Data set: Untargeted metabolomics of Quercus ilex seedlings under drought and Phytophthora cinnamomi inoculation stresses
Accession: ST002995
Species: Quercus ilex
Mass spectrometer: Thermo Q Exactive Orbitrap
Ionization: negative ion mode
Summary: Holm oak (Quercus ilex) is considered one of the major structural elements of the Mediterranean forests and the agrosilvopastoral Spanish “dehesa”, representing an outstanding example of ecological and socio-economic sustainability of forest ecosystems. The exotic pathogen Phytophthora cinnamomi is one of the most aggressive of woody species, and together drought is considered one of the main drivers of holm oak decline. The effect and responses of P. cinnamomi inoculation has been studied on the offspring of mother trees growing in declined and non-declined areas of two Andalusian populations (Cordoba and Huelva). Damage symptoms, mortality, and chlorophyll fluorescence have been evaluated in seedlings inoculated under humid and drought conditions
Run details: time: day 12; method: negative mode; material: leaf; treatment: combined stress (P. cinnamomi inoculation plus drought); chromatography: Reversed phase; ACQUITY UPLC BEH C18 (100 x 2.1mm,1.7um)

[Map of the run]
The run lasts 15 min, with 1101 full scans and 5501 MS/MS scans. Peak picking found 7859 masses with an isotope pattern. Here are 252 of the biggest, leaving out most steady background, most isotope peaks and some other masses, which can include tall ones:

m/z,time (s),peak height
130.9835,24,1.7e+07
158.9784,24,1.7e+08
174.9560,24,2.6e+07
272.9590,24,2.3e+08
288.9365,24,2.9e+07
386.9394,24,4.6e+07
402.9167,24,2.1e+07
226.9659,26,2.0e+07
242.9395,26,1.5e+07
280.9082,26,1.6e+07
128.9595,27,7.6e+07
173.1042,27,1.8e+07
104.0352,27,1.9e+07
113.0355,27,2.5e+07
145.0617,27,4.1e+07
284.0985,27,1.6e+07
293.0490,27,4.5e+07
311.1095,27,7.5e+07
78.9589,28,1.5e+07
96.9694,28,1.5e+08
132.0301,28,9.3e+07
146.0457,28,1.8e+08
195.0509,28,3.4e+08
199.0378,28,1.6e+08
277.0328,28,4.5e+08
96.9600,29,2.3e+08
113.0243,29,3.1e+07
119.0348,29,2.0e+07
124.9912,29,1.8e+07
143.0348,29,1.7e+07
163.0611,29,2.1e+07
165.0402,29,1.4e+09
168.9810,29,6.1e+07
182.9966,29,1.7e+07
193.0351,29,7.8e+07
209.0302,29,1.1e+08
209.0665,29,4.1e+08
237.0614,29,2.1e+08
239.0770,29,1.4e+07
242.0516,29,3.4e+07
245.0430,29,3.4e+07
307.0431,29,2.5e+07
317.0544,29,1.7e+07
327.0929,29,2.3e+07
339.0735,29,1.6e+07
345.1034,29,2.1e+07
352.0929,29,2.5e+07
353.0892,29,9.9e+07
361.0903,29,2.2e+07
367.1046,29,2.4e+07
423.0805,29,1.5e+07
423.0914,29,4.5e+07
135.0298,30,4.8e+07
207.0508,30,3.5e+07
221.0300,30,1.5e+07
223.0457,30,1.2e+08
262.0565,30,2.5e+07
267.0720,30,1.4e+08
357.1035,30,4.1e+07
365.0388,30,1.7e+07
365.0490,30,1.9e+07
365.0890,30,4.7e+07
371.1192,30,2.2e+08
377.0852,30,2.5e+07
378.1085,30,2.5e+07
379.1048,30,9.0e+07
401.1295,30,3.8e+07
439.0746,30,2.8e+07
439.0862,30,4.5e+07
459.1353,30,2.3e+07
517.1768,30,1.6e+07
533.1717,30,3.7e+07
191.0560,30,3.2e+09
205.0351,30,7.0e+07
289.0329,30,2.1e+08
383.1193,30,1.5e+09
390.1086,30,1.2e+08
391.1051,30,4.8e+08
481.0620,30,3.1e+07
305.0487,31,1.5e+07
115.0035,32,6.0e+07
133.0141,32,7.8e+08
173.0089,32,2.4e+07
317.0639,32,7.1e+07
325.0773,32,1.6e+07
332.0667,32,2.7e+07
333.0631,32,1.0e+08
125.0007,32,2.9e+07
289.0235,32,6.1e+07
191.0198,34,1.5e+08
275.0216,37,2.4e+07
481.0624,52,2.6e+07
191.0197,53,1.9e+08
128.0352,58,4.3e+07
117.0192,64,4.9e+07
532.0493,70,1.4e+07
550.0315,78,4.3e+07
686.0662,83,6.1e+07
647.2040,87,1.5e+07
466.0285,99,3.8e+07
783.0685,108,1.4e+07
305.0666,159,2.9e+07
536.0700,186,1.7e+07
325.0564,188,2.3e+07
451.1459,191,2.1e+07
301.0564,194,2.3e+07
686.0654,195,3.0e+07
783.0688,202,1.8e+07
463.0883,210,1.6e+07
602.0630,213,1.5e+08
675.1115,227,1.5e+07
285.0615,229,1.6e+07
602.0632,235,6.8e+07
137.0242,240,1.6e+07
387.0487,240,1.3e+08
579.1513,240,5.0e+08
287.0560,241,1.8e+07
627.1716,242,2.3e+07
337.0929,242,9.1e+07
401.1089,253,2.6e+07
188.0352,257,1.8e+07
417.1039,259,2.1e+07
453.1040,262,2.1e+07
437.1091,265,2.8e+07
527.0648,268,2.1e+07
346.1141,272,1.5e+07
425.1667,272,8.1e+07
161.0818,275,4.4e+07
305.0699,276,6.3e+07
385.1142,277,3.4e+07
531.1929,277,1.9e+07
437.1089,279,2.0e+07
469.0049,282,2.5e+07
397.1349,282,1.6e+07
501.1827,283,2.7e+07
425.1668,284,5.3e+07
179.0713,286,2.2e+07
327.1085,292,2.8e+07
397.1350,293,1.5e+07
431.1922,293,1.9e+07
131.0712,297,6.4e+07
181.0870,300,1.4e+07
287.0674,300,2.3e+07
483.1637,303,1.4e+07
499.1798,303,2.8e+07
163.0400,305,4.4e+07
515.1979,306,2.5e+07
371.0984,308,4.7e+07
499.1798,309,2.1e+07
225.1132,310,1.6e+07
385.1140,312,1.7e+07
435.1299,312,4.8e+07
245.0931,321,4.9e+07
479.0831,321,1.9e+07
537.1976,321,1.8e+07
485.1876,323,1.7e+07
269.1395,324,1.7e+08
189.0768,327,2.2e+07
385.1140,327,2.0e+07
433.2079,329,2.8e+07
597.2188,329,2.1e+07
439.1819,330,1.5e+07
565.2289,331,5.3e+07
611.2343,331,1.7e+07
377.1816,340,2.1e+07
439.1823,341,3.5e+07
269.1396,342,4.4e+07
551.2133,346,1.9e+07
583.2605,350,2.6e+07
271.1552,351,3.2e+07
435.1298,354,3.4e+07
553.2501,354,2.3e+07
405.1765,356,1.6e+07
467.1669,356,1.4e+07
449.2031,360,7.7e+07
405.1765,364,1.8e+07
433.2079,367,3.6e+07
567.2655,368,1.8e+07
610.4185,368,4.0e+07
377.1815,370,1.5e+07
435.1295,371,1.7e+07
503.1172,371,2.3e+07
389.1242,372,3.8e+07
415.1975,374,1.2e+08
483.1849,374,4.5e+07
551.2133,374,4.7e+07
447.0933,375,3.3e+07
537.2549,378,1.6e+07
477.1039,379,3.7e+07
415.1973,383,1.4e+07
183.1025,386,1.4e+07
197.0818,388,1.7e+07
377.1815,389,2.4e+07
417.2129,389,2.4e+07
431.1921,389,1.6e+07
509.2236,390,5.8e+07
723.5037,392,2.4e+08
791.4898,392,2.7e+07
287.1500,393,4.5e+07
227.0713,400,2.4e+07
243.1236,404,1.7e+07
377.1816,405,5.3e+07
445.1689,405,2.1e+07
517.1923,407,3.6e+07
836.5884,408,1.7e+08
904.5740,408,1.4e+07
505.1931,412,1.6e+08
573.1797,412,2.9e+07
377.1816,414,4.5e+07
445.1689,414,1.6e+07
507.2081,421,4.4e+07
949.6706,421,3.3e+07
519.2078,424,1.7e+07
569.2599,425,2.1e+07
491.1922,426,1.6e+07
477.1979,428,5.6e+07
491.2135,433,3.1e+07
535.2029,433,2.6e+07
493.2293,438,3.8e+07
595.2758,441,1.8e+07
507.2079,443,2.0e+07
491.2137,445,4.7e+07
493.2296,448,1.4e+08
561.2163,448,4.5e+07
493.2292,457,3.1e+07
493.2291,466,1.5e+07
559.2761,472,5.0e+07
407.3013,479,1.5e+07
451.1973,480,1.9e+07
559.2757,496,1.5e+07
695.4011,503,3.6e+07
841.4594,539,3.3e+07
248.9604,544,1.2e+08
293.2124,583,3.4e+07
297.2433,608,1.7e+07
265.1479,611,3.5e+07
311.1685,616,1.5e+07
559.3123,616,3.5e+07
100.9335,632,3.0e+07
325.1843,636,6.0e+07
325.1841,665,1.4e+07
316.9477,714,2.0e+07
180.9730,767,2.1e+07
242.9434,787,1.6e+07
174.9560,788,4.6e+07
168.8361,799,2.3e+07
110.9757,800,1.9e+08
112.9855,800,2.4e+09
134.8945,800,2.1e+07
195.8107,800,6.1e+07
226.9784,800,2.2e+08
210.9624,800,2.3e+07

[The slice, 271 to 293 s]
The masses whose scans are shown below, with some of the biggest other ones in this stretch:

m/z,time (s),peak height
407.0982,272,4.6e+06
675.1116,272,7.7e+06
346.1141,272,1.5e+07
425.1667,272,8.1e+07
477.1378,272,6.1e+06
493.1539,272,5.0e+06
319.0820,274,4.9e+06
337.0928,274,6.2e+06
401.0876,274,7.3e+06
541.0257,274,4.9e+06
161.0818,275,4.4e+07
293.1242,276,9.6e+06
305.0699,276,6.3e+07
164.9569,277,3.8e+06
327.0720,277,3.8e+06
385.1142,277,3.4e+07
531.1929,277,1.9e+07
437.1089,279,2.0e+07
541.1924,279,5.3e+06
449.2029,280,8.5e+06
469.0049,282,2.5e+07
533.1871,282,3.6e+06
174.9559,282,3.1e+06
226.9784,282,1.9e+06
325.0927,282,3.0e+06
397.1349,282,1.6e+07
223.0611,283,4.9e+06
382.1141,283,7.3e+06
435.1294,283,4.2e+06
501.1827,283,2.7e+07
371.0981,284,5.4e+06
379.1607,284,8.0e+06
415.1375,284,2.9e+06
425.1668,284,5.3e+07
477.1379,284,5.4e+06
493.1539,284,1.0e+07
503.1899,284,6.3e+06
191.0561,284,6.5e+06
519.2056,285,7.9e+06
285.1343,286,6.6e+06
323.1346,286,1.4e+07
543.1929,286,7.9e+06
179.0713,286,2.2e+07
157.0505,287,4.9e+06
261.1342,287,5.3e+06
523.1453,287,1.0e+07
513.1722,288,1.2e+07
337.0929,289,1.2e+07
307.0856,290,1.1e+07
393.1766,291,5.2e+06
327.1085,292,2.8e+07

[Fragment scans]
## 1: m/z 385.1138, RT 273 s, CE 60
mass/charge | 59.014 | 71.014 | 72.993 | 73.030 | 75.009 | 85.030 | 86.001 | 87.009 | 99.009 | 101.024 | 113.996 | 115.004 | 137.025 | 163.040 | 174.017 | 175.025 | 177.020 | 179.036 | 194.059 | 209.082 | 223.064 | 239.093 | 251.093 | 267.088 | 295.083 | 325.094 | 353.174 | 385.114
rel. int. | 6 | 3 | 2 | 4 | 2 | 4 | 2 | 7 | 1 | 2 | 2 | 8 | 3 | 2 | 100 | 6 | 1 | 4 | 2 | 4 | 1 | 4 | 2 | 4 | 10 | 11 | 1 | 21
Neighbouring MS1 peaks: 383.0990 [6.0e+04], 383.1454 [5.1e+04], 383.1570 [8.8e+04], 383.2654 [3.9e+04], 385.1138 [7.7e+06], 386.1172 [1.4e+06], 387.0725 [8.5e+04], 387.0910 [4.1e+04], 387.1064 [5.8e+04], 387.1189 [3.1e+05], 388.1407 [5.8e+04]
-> Assigned ions: 325.094 C15H17O8-, 295.083 C14H15O7-, 175.025 C6H7O6-, 115.004 C4H3O4-, 87.009 C3H3O3-, 59.014 C2H3O2-. The ion is C17H21O10-.

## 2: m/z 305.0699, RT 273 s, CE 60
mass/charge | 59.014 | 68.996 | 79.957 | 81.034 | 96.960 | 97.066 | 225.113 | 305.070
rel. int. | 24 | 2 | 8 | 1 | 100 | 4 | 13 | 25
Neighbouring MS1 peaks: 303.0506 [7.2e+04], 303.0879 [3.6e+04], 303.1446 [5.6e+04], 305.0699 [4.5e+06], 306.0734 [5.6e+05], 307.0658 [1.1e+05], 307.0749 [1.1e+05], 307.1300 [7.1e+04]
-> Assigned ions: 225.113 C12H17O4-, 97.066 C6H9O-, 96.960 HO4S-, 59.014 C2H3O2-. Ion C12H17O7S-, likely [M-H]- of C12H18O7S; structure open.

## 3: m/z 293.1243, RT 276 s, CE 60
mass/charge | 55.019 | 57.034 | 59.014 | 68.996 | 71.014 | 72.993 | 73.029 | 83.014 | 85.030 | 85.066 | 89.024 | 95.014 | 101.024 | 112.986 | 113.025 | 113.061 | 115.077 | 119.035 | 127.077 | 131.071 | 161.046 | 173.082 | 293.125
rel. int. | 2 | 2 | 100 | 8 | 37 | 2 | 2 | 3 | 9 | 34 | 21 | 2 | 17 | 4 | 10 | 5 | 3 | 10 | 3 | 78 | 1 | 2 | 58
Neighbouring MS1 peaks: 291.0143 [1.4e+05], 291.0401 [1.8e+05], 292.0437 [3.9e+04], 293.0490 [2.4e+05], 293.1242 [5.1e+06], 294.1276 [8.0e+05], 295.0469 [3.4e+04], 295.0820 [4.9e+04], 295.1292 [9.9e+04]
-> The ion is C12H21O8-.

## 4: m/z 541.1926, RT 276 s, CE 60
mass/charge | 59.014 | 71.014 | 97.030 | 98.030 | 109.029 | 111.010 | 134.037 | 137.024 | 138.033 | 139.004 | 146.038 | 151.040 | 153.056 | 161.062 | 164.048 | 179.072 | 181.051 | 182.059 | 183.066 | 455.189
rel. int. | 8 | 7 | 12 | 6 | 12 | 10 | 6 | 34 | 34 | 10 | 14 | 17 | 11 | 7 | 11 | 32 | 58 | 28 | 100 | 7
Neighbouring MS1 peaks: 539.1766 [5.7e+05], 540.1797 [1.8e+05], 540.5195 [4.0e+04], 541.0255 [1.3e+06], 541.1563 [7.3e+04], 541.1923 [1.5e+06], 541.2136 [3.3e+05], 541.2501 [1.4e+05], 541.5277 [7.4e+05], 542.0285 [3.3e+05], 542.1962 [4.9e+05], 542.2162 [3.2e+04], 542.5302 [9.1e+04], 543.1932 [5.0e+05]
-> The ion is C25H33O13-.

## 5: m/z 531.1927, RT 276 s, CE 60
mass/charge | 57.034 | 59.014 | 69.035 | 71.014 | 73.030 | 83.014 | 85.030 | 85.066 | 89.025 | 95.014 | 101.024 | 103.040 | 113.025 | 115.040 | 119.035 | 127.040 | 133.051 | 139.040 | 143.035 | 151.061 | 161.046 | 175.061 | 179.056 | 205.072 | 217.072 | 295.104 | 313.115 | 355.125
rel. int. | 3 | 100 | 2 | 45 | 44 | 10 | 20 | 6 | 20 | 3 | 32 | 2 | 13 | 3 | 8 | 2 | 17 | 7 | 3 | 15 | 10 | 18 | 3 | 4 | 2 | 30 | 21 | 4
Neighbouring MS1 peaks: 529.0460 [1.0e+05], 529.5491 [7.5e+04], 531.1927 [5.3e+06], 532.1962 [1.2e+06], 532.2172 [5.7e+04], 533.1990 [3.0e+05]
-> Assigned ions: 71.014 C3H3O2-, 59.014 C2H3O2-. The ion is C20H35O16-.

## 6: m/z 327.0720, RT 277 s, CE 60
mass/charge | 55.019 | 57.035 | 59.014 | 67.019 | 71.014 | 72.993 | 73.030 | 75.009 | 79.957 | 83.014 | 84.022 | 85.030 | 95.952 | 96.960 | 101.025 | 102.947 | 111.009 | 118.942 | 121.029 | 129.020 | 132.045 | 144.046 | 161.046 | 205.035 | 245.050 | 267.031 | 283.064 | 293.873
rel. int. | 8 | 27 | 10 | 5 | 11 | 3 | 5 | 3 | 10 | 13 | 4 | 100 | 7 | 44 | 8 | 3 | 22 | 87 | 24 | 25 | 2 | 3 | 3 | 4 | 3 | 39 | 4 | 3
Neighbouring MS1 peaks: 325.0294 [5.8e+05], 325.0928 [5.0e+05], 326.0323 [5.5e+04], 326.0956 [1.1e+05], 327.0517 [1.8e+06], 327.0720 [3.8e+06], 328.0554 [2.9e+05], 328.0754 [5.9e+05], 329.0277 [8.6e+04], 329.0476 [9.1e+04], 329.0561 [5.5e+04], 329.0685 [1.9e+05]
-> Fragments: 129.020 C5H5O4-, 121.029 C7H5O2-, 111.009 C5H3O3-, 85.030 C4H5O2-, 83.014 C4H3O2-, 57.035 C3H5O-. Ion C14H15O9-, likely [M-H]- of C14H16O9; structure open.

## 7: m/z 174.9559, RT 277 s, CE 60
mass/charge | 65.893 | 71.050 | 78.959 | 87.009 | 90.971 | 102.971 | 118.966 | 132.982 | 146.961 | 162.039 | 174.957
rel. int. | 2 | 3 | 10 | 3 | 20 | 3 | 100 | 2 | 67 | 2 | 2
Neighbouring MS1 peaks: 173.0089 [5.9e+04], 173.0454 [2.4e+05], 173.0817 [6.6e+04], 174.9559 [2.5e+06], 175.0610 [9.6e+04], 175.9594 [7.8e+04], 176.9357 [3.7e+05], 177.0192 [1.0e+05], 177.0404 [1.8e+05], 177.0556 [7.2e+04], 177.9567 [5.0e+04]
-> Probably not a sample metabolite as such: calcium adduct ion, CaC3H3O6-.

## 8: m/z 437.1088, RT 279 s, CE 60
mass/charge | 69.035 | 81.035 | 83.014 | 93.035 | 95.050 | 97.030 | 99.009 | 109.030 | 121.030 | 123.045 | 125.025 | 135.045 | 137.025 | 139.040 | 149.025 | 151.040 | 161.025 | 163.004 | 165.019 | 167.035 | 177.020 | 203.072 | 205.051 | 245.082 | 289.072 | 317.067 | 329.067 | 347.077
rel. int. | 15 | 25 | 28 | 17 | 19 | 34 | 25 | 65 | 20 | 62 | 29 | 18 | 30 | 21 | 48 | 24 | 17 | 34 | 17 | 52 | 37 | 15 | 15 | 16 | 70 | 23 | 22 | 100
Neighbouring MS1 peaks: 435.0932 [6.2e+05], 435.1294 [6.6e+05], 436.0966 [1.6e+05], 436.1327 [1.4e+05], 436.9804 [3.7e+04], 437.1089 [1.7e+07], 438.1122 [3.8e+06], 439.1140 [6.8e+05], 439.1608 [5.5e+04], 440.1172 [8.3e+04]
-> Ion C20H21O11-, likely [M-H]- of C20H22O11; structure open.

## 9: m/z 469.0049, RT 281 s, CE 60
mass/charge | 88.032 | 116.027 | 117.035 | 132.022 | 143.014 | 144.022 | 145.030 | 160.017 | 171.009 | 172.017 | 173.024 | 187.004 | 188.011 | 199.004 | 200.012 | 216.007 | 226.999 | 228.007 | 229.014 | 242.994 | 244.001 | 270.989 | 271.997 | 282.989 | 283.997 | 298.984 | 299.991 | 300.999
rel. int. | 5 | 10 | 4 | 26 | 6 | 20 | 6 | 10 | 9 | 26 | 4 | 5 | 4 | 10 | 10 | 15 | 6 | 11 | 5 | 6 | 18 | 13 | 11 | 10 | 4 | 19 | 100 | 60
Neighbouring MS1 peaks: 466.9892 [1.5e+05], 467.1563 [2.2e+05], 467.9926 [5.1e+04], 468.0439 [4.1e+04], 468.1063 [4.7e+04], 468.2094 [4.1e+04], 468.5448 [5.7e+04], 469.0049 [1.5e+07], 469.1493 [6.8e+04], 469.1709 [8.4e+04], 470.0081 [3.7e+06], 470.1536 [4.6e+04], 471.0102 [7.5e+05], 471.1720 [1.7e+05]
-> Ion C21H9O13-, likely [M-H]- of C21H10O13; structure open.
Chance of each structure for C21H10O13 [M-H]-: Valoneic acid dilactone, O=C(O)c1cc(O)c(O)c(O)c1Oc1cc2c(=O)oc3c(O)c(O)cc4c(=O)oc(c1O)c2c34 (0.13); other (0.87)

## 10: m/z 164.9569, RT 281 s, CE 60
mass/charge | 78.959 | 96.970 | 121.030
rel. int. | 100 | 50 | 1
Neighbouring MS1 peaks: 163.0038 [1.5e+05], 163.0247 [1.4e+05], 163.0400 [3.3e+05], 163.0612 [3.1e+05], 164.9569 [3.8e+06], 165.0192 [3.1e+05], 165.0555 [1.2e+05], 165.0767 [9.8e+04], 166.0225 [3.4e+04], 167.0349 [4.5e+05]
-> Ion CH3NaO6P-, likely [M+Na-2H]- of CH5O6P; structure open. This ion alone may not settle the call.

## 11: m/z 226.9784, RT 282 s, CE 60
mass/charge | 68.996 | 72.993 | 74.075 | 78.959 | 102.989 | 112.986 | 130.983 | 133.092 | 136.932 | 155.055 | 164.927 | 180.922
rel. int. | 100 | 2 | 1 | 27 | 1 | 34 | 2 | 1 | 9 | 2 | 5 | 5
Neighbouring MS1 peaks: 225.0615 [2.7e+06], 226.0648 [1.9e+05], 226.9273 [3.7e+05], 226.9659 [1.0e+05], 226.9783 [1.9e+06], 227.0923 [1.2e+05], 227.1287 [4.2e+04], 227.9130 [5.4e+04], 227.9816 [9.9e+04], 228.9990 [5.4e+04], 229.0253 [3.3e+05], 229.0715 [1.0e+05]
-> The ion is C4HF6O4-.

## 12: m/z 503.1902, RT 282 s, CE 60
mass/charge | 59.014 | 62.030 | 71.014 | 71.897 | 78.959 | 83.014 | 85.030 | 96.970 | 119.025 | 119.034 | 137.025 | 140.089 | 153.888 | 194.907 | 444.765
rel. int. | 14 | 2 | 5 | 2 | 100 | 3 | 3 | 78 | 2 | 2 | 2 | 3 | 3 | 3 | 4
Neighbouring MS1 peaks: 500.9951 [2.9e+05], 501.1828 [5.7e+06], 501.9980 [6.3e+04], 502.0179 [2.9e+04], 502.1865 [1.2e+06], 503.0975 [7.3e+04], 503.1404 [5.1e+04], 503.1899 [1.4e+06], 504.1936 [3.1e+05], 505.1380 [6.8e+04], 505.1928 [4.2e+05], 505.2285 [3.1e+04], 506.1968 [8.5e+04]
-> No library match. Tentative formulas, best first: C20H36ClO12-, score 0.39. Low-mass fragments fit 59.014 C2H3O2-.

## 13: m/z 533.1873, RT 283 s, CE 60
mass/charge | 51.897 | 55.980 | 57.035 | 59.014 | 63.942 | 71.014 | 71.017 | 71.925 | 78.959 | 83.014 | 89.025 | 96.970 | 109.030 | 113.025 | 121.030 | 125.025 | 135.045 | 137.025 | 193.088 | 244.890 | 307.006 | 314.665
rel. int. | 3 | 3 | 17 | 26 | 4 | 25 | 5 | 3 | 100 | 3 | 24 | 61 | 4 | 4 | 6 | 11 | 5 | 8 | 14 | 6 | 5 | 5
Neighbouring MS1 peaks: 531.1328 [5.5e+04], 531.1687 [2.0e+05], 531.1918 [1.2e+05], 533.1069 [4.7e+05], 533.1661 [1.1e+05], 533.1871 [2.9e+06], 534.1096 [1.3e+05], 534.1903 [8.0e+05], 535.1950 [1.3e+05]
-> Fragment formulas: 89.025 C3H5O3-, 71.014 C3H3O2-, 59.014 C2H3O2-, 57.035 C3H5O-. Ion C23H33O14-, likely [M+HCOO]- of C22H32O12; structure open. Some main peaks are unassigned, so the spectrum may be mixed.

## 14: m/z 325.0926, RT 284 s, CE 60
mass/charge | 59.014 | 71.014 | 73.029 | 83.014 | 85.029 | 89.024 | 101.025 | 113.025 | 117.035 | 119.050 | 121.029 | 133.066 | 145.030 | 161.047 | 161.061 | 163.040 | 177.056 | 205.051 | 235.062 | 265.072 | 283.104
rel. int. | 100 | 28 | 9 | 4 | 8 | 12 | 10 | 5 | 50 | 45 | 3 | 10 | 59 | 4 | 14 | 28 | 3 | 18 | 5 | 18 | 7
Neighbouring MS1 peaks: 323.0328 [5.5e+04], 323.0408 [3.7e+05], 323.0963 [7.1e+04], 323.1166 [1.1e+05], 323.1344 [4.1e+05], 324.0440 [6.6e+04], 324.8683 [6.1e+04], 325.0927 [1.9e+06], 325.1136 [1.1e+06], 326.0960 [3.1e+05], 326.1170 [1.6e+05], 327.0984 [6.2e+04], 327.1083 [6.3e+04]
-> The ion is C15H17O8-.

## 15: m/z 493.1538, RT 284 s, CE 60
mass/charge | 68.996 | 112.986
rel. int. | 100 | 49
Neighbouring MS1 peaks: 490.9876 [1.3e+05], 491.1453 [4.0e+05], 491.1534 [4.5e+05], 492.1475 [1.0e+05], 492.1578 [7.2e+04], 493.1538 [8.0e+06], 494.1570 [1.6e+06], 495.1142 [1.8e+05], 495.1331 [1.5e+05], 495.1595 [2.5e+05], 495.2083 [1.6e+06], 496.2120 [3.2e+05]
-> Ion C18H28F3O12-, likely [M+CF3COO]- of C16H28O10; structure open. Likely class: Fatty Acyls. This ion alone may not settle the call.

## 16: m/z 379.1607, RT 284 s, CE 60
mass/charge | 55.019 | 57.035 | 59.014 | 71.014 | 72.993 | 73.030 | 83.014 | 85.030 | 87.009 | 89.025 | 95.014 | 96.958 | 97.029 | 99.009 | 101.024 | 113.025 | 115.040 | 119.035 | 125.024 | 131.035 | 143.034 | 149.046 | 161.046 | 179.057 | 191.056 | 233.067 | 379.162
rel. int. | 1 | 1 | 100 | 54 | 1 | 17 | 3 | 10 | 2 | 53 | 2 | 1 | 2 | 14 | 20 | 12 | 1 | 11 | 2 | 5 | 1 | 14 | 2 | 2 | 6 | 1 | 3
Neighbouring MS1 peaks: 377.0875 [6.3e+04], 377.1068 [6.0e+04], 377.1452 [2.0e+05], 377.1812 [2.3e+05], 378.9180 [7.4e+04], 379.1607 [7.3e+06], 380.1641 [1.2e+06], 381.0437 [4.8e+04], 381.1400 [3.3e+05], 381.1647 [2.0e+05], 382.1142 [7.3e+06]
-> Elutes with scan 15, and together they fit one molecule, C16H28O10, as [M+CF3COO]- there and [M-H]- here. Assigned ions: 101.024 C4H5O3-, 99.009 C4H3O3-, 89.025 C3H5O3-, 73.030 C3H5O2-, 71.014 C3H3O2-, 59.014 C2H3O2-. Tentatively 3-Methyl-3-butenyl apiosyl-(1->6)-glucoside, C=C(C)CCOC1OC(COC2OCC(O)(CO)C2O)C(O)C(O)C1O or a related isomer (C16H28O10, [M-H]-).
Chance of each structure for C16H28O10 [M-H]-: 3-Methyl-3-butenyl apiosyl-(1->6)-glucoside, C=C(C)CCOC1OC(COC2OCC(O)(CO)C2O)C(O)C(O)C1O (0.10); other (0.90)

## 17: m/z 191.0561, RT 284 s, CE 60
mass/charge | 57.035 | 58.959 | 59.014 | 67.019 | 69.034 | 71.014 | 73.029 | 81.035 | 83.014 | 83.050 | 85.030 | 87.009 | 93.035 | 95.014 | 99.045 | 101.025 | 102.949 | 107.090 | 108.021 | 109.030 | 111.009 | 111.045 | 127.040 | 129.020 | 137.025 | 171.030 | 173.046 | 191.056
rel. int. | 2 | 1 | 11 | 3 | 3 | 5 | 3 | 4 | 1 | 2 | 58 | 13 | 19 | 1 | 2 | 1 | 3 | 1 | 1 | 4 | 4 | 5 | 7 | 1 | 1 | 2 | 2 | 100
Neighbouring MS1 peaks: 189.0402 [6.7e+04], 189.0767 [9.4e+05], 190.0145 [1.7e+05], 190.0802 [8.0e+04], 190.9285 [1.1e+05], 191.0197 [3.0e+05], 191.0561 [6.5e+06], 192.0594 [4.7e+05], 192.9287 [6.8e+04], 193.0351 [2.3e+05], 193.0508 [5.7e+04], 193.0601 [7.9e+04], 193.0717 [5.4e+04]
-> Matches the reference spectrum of Quinic acid. Formula C7H12O6, ion [M-H]-, structure O=C(O)C1(O)CC(O)C(O)C(O)C1.

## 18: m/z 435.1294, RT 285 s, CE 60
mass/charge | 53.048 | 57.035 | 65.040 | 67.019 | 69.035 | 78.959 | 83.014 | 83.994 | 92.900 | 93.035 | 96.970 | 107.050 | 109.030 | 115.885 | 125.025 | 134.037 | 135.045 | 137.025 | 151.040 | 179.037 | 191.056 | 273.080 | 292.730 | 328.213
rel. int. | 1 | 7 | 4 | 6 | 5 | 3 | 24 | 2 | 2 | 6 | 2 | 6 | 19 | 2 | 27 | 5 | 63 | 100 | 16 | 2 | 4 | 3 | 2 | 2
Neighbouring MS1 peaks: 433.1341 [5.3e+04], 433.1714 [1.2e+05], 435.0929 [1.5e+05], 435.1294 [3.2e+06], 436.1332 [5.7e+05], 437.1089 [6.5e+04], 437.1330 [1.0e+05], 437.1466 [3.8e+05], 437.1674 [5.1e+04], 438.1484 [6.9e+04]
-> Fragment formulas: 151.040 C8H7O3-, 137.025 C7H5O3-, 135.045 C8H7O2-, 125.025 C6H5O3-, 109.030 C6H5O2-, 83.014 C4H3O2-. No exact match. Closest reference: Eriodictyol-7-O-glucoside, O=C1CC(c2ccc(O)c(O)c2)Oc2cc(OC3OC(CO)C(O)C(O)C3O)cc(O)c21 ([M-H]- 449.1089), shifted by -13.9793 (+H2 -O). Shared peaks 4, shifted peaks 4. That gives C21H24O10 ([M-H]-). Treat the relationship as a lead only.

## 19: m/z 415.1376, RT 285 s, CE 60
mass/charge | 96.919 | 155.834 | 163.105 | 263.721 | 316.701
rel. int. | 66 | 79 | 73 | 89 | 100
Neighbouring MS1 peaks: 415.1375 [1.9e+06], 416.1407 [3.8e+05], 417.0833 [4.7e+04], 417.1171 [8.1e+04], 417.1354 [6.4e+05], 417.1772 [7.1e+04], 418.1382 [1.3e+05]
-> Appears at about the same time as scan 16, and together they fit one molecule, C16H28O10, as [M-H]- there and [M+Cl]- here. The ion is then C16H28ClO10-.

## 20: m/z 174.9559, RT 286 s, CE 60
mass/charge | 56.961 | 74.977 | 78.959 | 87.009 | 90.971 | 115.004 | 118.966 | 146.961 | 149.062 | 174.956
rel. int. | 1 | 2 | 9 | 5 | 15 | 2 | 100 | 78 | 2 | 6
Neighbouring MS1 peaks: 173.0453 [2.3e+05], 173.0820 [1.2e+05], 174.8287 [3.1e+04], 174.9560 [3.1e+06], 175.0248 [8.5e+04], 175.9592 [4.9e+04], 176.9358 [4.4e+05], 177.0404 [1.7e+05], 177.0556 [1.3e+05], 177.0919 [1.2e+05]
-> Probably not a sample metabolite as such: calcium adduct ion, CaC3H3O6-.

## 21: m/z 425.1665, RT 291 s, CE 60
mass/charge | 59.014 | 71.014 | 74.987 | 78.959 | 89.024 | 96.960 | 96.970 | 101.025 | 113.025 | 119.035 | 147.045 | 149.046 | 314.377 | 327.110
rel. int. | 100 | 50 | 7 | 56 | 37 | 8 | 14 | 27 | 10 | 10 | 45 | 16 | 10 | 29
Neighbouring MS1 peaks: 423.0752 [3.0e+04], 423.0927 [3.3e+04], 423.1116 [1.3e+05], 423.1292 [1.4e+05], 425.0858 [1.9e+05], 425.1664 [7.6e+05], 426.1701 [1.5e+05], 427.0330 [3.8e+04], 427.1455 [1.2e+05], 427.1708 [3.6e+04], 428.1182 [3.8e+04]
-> Elutes with scan 16, and the two masses fit one molecule, C16H28O10, as [M-H]- there and [M+HCOO]- here. The ion is then C17H29O12-.

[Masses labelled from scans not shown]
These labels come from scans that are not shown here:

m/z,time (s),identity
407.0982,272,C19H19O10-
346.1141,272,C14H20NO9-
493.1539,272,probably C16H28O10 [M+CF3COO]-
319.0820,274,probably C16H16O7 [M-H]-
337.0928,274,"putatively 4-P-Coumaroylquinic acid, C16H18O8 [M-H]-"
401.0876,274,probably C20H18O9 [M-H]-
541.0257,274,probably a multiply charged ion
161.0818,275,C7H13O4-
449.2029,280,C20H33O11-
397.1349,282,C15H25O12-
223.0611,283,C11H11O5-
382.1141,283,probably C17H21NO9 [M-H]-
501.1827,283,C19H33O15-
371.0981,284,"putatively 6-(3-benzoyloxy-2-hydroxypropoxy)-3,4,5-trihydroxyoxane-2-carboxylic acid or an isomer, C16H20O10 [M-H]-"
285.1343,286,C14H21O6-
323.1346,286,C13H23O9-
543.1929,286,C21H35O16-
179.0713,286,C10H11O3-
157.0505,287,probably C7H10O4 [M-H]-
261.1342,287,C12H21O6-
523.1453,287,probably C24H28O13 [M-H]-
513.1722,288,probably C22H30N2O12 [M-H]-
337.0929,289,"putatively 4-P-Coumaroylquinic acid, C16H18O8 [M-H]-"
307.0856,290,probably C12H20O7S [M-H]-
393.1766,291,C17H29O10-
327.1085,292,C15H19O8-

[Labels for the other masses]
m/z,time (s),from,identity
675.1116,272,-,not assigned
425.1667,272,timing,probably [M+HCOO]- of the molecule that gives 493.1539 (C16H28O10)
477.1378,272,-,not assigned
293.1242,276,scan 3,C12H21O8-
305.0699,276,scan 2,probably C12H18O7S [M-H]-
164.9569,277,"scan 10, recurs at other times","probably CH5O6P [M+Na-2H]- (perhaps background, or a peak's tail)"
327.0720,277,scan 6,probably C14H16O9 [M-H]-
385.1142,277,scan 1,C17H21O10-
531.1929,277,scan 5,C20H35O16-
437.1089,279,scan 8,probably C20H22O11 [M-H]-
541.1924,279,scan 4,C25H33O13-
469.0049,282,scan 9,probably C21H10O13 [M-H]-
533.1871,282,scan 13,probably C22H32O12 [M+HCOO]- (the spectrum may be mixed)
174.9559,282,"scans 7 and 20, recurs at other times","probably a calcium adduct ion (perhaps background, or a peak's tail)"
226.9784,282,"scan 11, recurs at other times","C4HF6O4- (perhaps background, or a peak's tail)"
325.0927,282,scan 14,C15H17O8-
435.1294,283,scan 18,probably C21H24O10 [M-H]-
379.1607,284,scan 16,"tentatively 3-Methyl-3-butenyl apiosyl-(1->6)-glucoside or an isomer, C16H28O10 [M-H]-"
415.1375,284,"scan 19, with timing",probably [M+Cl]- of the molecule that gives 379.1607 (tentatively 3-Methyl-3-butenyl apiosyl-(1->6)-glucoside or an isomer)
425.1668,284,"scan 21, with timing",probably [M+HCOO]- of the molecule that gives 379.1607 (tentatively 3-Methyl-3-butenyl apiosyl-(1->6)-glucoside or an isomer)
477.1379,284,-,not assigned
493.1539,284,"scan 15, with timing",probably [M+CF3COO]- of the molecule that gives 379.1607 (tentatively 3-Methyl-3-butenyl apiosyl-(1->6)-glucoside or an isomer)
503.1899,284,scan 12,not assigned
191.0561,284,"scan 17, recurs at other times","putatively Quinic acid, C7H12O6 [M-H]- (perhaps background, or a peak's tail)"
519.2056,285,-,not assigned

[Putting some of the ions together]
- At 272 s, 2 masses probably come from one molecule, C16H28O10: 493.1539 [M+CF3COO]- and 425.1667 [M+HCOO]-.
- At 284 s, 4 masses probably come from one molecule, tentatively 3-Methyl-3-butenyl apiosyl-(1->6)-glucoside or an isomer (C16H28O10): 379.1607 [M-H]-, 425.1668 [M+HCOO]-, 415.1375 [M+Cl]- and 493.1539 [M+CF3COO]-.